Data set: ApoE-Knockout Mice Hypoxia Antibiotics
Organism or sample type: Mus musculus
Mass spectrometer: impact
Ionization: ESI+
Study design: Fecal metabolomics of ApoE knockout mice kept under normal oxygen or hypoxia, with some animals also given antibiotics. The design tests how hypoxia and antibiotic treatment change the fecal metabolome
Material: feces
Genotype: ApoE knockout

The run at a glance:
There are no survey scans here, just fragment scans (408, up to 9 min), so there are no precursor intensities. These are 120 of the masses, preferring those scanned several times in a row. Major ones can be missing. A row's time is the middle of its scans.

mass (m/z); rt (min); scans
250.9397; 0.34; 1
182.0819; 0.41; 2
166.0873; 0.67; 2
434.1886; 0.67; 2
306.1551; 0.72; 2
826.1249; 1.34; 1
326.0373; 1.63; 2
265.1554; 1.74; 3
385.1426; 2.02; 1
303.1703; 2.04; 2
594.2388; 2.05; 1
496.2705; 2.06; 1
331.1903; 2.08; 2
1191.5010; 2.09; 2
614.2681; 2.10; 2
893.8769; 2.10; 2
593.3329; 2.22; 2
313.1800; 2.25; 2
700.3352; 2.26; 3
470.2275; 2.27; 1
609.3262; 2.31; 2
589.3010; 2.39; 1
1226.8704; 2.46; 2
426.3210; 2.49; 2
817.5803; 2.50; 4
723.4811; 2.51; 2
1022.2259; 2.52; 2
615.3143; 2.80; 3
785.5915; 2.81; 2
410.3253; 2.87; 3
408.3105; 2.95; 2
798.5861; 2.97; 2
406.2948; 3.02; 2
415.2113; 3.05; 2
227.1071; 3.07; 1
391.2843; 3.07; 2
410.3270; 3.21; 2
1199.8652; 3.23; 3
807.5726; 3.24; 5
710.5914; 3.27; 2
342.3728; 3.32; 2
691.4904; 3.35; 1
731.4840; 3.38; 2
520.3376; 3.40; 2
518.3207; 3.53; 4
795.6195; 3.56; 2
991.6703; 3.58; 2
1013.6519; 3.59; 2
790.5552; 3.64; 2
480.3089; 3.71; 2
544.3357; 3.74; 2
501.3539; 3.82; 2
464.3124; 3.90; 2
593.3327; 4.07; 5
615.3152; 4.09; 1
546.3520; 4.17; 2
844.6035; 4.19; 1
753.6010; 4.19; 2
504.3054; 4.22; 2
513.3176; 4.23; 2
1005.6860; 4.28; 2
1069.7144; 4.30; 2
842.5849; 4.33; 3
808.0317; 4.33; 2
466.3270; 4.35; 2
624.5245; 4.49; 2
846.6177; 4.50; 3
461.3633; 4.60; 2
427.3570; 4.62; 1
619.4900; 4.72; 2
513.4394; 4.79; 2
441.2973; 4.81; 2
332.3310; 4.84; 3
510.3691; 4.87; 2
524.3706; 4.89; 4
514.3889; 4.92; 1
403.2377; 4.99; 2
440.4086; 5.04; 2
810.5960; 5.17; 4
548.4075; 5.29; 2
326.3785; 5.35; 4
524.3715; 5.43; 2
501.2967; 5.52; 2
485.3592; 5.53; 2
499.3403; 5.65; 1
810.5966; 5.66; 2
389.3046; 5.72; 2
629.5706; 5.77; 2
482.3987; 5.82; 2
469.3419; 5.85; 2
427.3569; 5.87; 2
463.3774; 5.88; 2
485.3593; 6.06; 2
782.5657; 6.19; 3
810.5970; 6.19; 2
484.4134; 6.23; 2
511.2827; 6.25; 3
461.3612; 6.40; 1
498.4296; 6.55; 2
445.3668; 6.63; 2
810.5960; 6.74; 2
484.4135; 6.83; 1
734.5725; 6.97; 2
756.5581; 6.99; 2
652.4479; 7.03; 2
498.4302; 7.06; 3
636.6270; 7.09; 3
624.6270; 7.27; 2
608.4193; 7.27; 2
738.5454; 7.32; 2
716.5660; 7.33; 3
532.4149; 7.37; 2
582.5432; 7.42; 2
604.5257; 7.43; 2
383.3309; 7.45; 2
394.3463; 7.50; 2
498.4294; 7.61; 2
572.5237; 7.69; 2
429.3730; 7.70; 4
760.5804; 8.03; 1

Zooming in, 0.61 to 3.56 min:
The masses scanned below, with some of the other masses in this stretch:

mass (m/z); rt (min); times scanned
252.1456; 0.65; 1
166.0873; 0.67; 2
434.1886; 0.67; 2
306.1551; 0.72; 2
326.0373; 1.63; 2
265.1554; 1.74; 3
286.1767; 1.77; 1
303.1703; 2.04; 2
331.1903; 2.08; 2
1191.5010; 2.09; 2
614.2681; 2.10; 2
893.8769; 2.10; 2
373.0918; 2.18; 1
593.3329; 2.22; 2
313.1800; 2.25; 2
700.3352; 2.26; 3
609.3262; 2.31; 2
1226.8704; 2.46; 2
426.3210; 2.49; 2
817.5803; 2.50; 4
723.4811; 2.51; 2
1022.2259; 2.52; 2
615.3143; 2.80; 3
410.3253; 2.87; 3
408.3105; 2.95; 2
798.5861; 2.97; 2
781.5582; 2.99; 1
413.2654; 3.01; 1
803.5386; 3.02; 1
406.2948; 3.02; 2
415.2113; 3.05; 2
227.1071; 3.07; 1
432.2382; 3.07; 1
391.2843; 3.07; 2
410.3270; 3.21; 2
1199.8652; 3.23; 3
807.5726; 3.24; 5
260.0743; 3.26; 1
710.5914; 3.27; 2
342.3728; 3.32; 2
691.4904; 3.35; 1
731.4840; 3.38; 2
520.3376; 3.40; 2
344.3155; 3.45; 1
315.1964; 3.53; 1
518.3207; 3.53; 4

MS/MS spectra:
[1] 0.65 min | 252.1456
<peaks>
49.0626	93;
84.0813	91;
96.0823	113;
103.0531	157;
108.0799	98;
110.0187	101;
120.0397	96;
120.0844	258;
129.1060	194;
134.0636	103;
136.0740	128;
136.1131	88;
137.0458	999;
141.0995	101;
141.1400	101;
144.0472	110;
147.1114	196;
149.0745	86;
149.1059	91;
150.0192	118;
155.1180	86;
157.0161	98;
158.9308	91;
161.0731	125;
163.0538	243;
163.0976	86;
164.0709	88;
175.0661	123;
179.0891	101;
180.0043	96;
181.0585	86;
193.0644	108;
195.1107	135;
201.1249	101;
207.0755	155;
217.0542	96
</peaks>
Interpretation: By mass alone: 141.1400 C8H17N2+, 84.0813 C5H10N+.

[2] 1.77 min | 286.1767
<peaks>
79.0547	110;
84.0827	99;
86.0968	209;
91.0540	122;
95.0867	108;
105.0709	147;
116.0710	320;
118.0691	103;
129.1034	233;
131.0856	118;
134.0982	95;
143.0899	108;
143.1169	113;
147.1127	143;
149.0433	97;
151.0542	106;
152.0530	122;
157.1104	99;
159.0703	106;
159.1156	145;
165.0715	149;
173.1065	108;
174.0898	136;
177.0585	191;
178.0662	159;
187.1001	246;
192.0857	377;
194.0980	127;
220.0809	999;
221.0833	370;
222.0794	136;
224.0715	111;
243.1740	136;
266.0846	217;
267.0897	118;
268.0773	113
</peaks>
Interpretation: Tentative composition C13H24N3O4+. A better scan would help confirm this. Much of the strong signal is not assigned to this ion.

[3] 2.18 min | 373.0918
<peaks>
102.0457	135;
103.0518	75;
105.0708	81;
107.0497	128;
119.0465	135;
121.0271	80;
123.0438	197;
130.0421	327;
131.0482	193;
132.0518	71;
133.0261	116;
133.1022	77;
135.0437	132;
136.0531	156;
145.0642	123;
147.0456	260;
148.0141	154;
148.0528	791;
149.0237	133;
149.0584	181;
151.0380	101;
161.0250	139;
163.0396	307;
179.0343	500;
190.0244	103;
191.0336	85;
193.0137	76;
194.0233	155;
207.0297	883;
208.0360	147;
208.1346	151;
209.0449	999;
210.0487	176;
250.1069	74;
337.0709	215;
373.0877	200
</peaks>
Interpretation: Ion C19H17O8+, likely [M+H]+ of C19H16O8; structure open. Likely class: Coumarinolignans.
Peak formulas, by exact mass: 337.0709 C19H13O6+; 209.0449 C10H9O5+; 207.0297 C10H7O5+; 193.0137 C9H5O5+; 191.0336 C10H7O4+; 179.0343 C9H7O4+; 163.0396 C9H7O3+; 149.0237 C8H5O3+; 148.0528 C9H8O2+•; 136.0531 C8H8O2+•; 135.0437 C8H7O2+; 130.0421 C9H6O+•; 123.0438 C7H7O2+; 107.0497 C7H7O+; 105.0708 C8H9+; 102.0457 C8H6+•
Ranked candidates for C19H16O8 [M+H]+: COc1c2c(cc3ccc(=O)oc13)OC(c1ccc(O)c(O)c1)C(CO)O2 (0.12); COc1cc2ccc(=O)oc2c2c1OC(c1ccc(O)c(O)c1)C(CO)O2 (in silico) (0.06); COc1cc2ccc(=O)oc2c2c1OC(CO)C(c1ccc(O)c(O)c1)O2 (in silico) (0.04); something else (0.78)

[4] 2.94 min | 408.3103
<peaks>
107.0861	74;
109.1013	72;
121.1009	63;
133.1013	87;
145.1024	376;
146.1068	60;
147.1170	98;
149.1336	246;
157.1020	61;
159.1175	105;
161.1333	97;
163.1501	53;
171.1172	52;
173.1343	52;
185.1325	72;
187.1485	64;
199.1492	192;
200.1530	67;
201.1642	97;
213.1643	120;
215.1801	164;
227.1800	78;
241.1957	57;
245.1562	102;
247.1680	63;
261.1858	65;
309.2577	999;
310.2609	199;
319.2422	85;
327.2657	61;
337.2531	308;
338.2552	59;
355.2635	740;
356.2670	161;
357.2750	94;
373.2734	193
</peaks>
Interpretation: [M+NH4]+ of C24H38O4. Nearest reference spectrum 12-Ketolithocholic acid, CC(CCC(=O)O)C1CCC2C3CCC4CC(O)CCC4(C)C3CC(=O)C12C; the fit is partial, so an isomer is as likely.
Peak formulas, by exact mass: 373.2734 C24H37O3+; 355.2635 C24H35O2+; 337.2531 C24H33O+; 309.2577 C23H33+; 215.1801 C16H23+; 213.1643 C16H21+; 201.1642 C15H21+; 199.1492 C15H19+; 187.1485 C14H19+; 185.1325 C14H17+; 171.1172 C13H15+; 161.1333 C12H17+; 159.1175 C12H15+; 157.1020 C12H13+; 149.1336 C11H17+; 147.1170 C11H15+; 145.1024 C11H13+; 133.1013 C10H13+; 121.1009 C9H13+; 109.1013 C8H13+; 107.0861 C8H11+

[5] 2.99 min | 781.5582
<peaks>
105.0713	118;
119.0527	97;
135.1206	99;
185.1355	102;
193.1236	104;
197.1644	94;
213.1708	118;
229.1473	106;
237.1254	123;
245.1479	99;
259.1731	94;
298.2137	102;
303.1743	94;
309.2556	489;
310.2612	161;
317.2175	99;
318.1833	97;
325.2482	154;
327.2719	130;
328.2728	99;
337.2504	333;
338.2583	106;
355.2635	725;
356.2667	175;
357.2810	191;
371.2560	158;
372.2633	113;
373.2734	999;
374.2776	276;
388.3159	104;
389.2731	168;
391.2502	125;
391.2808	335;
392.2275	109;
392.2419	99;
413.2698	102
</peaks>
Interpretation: Appears at about the same time as scan 4, and the two masses fit one molecule, C24H38O4, as [M+NH4]+ there and [2M+H]+ here. The ion is then C48H77O8+.

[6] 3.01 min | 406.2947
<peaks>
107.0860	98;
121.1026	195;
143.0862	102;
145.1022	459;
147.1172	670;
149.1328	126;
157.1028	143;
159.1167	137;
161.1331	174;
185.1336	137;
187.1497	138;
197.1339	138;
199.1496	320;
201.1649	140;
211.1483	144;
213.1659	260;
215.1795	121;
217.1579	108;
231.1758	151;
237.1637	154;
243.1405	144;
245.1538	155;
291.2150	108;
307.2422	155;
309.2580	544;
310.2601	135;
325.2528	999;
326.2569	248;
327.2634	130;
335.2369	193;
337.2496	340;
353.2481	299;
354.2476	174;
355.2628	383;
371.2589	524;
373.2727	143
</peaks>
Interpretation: Ion C24H40NO4+, likely [M+NH4]+ of C24H36O4; structure open.
Peak formulas, by exact mass: 371.2589 C24H35O3+; 353.2481 C24H33O2+; 335.2369 C24H31O+; 325.2528 C23H33O+; 309.2580 C23H33+; 307.2422 C23H31+; 245.1538 C16H21O2+; 231.1758 C16H23O+; 215.1795 C16H23+; 211.1483 C16H19+; 201.1649 C15H21+; 199.1496 C15H19+; 197.1339 C15H17+; 187.1497 C14H19+; 185.1336 C14H17+; 161.1331 C12H17+; 159.1167 C12H15+; 149.1328 C11H17+; 147.1172 C11H15+; 145.1022 C11H13+; 143.0862 C11H11+; 121.1026 C9H13+; 107.0860 C8H11+
Ranked candidates: 3,12-Diketocholanic acid, CC(CCC(=O)O)C1CCC2C3CCC4CC(=O)CCC4(C)C3CC(=O)C12C as [M+NH4]+ (0.49); CC(CCC(N)=O)C1CCC2C3C(O)CC4CC(O)CCC4(C)C3CC(=O)C12C as [M+H]+ (0.04); 7,12-Dioxo-5beta-cholan-24-oic acid, CC(CCC(=O)O)C1CCC2C3C(=O)CC4CCCCC4(C)C3CC(=O)C12C as [M+NH4]+ (0.03); something else (0.44)

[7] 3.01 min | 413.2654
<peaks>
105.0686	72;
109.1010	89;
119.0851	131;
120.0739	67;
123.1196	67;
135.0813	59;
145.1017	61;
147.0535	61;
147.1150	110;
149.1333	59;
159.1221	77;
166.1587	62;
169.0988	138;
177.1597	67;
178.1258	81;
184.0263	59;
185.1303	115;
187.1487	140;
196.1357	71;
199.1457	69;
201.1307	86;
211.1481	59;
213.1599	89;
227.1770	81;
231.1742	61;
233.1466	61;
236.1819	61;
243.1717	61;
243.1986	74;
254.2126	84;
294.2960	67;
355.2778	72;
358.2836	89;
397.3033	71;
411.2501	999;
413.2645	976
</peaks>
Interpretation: Appears at about the same time as scan 4, and together they fit one molecule, C24H38O4, as [M+NH4]+ there and [M+Na]+ here. Going by this scan only: By mass alone: 149.1333 C11H17+, 145.1017 C11H13+, 135.0813 C9H11O+, 119.0851 C9H11+, 109.1010 C8H13+. Formula candidates: C24H38NaO4+ 0.19.

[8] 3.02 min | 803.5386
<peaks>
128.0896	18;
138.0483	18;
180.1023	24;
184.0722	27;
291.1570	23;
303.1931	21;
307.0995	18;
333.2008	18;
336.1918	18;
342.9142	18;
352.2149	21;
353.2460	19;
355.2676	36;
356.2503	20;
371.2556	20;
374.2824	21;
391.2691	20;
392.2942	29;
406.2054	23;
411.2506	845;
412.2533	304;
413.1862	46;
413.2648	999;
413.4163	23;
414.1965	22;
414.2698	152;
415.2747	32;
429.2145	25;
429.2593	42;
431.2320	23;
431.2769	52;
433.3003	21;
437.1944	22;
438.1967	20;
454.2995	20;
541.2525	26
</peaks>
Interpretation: Elutes with scan 4, and together they fit one molecule, C24H38O4, as [M+NH4]+ there and [2M+Na]+ here. The ion is then C48H76NaO8+.

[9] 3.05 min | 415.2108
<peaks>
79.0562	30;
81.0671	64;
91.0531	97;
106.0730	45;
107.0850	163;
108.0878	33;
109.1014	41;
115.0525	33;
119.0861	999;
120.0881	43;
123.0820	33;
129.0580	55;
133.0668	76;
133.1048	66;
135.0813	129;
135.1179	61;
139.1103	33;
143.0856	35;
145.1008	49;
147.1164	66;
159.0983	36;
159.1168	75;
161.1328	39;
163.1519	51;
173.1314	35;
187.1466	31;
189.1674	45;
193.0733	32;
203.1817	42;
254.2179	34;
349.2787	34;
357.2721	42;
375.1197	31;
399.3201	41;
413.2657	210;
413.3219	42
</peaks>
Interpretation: Ion C24H31O6+, likely [M+H]+ of C24H30O6; structure open.
Peak formulas, by exact mass: 159.1168 C12H15+; 147.1164 C11H15+; 145.1008 C11H13+; 135.1179 C10H15+; 135.0813 C9H11O+; 119.0861 C9H11+; 109.1014 C8H13+; 107.0850 C8H11+

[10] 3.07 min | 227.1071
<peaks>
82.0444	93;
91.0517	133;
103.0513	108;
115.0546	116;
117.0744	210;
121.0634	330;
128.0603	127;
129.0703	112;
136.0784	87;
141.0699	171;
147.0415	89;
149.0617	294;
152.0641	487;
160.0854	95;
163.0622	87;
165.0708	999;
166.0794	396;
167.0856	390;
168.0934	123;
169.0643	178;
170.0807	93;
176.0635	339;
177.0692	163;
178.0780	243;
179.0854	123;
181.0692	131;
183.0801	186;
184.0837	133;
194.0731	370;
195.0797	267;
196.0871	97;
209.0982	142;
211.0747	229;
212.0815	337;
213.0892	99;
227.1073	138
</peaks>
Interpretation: Ion C15H15O2+, likely [M+H]+ of C15H14O2; structure open. A better scan would help confirm this.
Peak formulas, by exact mass: 227.1073 C15H15O2+ (precursor); 211.0747 C14H11O2+; 194.0731 C14H10O+•; 183.0801 C13H11O+; 179.0854 C14H11+; 178.0780 C14H10+•; 176.0635 C14H8+•; 169.0643 C12H9O+; 168.0934 C13H12+•; 167.0856 C13H11+; 165.0708 C13H9+; 141.0699 C11H9+; 129.0703 C10H9+; 115.0546 C9H7+
Ranked candidates for C15H14O2 [M+H]+: Pinosylvin methyl ether, COc1cc(O)cc(C=Cc2ccccc2)c1 (0.27); 2-methoxy-5-[(E)-2-phenylethenyl]phenol, COc1ccc(C=Cc2ccccc2)cc1O (0.04); 5-methoxy-2-[(E)-2-phenylethenyl]phenol, COc1ccc(C=Cc2ccccc2)c(O)c1 (0.04); something else (0.65)

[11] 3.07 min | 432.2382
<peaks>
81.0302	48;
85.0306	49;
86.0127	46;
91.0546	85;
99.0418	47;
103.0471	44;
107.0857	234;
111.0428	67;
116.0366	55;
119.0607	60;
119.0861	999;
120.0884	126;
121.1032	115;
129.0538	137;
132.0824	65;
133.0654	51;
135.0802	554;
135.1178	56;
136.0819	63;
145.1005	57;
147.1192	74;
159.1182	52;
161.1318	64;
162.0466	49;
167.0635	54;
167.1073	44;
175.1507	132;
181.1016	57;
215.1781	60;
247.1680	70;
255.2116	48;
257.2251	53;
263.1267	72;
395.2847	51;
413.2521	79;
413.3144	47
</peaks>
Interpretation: Comes out with scan 9, and together they fit one molecule, C24H30O6, as [M+H]+ there and [M+NH4]+ here. So this ion is probably C24H34NO6+.
Peak formulas, by exact mass: 255.2116 C19H27+; 181.1016 C14H13+; 167.1073 C10H15O2+; 159.1182 C12H15+; 135.1178 C10H15+; 135.0802 C9H11O+; 133.0654 C9H9O+; 119.0861 C9H11+; 107.0857 C8H11+; 91.0546 C7H7+

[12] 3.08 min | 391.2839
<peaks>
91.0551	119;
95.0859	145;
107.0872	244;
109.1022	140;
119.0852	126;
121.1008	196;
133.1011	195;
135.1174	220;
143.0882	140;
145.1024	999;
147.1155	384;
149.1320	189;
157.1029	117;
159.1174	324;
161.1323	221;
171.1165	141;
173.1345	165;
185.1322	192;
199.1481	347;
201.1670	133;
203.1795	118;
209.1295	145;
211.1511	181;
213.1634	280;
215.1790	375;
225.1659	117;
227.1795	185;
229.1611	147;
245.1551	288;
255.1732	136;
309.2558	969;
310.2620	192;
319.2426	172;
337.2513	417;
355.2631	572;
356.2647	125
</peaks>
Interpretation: 12-Ketolithocholic acid, C24H38O4, [M+H]+, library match (level 2). SMILES CC(CCC(=O)O)C1CCC2C3CCC4CC(O)CCC4(C)C3CC(=O)C12C.
Peak formulas, by exact mass: 355.2631 C24H35O2+; 319.2426 C24H31+; 245.1551 C16H21O2+; 227.1795 C17H23+; 215.1790 C16H23+; 213.1634 C16H21+; 199.1481 C15H19+; 185.1322 C14H17+; 171.1165 C13H15+; 161.1323 C12H17+; 159.1174 C12H15+; 149.1320 C11H17+; 145.1024 C11H13+; 135.1174 C10H15+; 133.1011 C10H13+; 121.1008 C9H13+; 119.0852 C9H11+; 109.1022 C8H13+; 95.0859 C7H11+

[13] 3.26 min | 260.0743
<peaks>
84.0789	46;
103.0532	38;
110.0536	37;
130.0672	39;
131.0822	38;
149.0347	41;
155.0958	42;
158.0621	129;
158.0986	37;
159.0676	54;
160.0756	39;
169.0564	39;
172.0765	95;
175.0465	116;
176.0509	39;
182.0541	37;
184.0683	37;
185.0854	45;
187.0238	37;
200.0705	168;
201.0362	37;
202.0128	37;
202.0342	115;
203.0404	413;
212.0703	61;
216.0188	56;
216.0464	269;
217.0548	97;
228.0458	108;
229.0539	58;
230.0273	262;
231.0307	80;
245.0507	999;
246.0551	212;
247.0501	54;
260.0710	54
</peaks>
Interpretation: Formula candidates: C14H14NO2S+ 0.63. Top candidate: [M+H]+ of C14H13NO2S. Assuming C14H14NO2S+: fragment formulas: 230.0273 C12H8NO2S+, 212.0703 C13H10NO2+, 200.0705 C12H10NO2+, 172.0765 C11H10NO+.

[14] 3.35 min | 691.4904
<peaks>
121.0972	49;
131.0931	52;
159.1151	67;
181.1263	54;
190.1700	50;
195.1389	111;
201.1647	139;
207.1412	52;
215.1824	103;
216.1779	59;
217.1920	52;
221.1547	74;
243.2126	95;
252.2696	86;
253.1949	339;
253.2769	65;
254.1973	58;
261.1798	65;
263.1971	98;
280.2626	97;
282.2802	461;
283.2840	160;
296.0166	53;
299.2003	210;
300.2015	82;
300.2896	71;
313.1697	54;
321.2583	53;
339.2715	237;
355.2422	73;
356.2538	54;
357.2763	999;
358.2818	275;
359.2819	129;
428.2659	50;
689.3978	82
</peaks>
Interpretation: Formula candidates: C39H67N2O8+ 0.10.

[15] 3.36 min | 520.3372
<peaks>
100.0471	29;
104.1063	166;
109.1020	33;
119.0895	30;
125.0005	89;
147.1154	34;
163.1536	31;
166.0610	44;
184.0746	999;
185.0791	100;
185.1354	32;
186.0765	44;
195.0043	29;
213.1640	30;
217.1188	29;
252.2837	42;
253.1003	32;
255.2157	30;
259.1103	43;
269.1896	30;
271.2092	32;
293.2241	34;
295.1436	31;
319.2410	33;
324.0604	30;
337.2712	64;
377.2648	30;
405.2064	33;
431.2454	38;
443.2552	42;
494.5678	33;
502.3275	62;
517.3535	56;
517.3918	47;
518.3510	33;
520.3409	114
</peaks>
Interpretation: Fragments are those of a lysophosphatidylcholine. Mass fits LPC 18:2, C26H50NO7P, as [M+H]+.
Peak formulas, by exact mass: 520.3409 C26H51NO7P+ (precursor); 443.2552 C23H40O6P+; 259.1103 C12H20O4P+; 184.0746 C5H15NO4P+; 125.0005 C2H6O4P+; 104.1063 C5H14NO+

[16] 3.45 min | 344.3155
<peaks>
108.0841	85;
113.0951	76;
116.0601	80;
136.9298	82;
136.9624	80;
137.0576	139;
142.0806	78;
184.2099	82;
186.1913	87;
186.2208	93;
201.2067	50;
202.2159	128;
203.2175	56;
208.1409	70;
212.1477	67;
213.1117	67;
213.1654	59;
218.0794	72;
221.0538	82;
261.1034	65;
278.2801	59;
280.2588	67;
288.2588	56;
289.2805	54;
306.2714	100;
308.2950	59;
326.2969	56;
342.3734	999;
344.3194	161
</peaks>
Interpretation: Tentative composition C20H42NO3+. Much of the strong signal is not assigned to this ion.

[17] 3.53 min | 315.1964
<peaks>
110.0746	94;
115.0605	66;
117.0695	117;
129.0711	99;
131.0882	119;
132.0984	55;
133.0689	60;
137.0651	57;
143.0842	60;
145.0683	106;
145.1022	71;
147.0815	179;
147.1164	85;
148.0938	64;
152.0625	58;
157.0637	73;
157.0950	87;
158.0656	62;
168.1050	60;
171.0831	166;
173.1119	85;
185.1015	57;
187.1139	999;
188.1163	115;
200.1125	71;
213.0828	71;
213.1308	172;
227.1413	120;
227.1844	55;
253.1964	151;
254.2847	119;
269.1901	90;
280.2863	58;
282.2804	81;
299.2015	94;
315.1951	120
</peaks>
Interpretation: Composition C20H27O3+; not identified further. Much of the strong signal is not assigned to this ion.

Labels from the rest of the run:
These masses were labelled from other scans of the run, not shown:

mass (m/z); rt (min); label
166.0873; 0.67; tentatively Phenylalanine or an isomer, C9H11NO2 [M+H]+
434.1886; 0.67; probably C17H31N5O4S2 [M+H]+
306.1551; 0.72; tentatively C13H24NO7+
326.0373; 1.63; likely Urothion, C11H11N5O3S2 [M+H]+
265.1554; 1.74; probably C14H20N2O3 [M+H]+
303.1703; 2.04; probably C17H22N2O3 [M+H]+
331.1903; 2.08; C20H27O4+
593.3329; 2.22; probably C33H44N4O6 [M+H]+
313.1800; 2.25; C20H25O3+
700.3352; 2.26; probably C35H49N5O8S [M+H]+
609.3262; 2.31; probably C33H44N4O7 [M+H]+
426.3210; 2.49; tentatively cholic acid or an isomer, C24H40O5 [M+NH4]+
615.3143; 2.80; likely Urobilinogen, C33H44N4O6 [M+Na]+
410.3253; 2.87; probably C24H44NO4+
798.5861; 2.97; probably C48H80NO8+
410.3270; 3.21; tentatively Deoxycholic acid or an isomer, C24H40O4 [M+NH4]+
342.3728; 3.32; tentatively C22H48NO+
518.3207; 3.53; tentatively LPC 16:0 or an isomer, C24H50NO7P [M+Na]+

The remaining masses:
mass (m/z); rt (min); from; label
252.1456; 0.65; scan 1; unassigned
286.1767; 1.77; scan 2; tentatively C13H24N3O4+ (the spectrum may be mixed)
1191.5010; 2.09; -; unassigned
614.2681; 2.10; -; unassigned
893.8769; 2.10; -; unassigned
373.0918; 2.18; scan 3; probably C19H16O8 [M+H]+
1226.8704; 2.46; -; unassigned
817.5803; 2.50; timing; probably [2M+H]+ of the molecule that gives 426.3210 (tentatively cholic acid or an isomer)
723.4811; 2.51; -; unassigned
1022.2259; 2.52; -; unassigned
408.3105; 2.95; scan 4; tentatively 12-Ketolithocholic acid or an isomer, C24H38O4 [M+NH4]+
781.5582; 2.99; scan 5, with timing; probably [2M+H]+ of the molecule that gives 408.3105 (tentatively 12-Ketolithocholic acid or an isomer)
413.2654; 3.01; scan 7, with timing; probably [M+Na]+ of the molecule that gives 391.2843 (putatively 12-Ketolithocholic acid)
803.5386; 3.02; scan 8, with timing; probably [2M+Na]+ of the molecule that gives 391.2843 (putatively 12-Ketolithocholic acid)
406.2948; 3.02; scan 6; probably C24H36O4 [M+NH4]+
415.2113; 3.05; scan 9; probably C24H30O6 [M+H]+
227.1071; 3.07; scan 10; probably C15H14O2 [M+H]+
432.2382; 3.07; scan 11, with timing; probably [M+NH4]+ of the molecule that gives 415.2113 (C24H30O6)
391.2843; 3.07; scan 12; putatively 12-Ketolithocholic acid, C24H38O4 [M+H]+
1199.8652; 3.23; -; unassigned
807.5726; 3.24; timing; probably [2M+Na]+ of the molecule that gives 410.3270 (tentatively Deoxycholic acid or an isomer)
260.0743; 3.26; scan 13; unassigned
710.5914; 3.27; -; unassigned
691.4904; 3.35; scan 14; unassigned
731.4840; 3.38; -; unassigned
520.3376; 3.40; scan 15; LPC 18:2, C26H50NO7P [M+H]+
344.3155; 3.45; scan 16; tentatively C20H42NO3+ (the spectrum may be mixed)
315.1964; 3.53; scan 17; probably C20H27O3+ (the spectrum may be mixed)

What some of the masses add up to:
- At 2.49 min, 2 masses probably come from one molecule, tentatively cholic acid or an isomer (C24H40O5): 426.3210 [M+NH4]+ and 817.5803 [2M+H]+.
- At 2.95 min, 2 masses probably come from one molecule, tentatively 12-Ketolithocholic acid or an isomer (C24H38O4): 408.3105 [M+NH4]+ and 781.5582 [2M+H]+.
- At 3.05 min, 2 masses probably come from one molecule, C24H30O6: 415.2113 [M+H]+ and 432.2382 [M+NH4]+.
- At 3.07 min, 3 masses probably come from one molecule, putatively 12-Ketolithocholic acid (C24H38O4): 391.2843 [M+H]+, 413.2654 [M+Na]+ and 803.5386 [2M+Na]+.
- At 3.21 min, 2 masses probably come from one molecule, tentatively Deoxycholic acid or an isomer (C24H40O4): 410.3270 [M+NH4]+ and 807.5726 [2M+Na]+.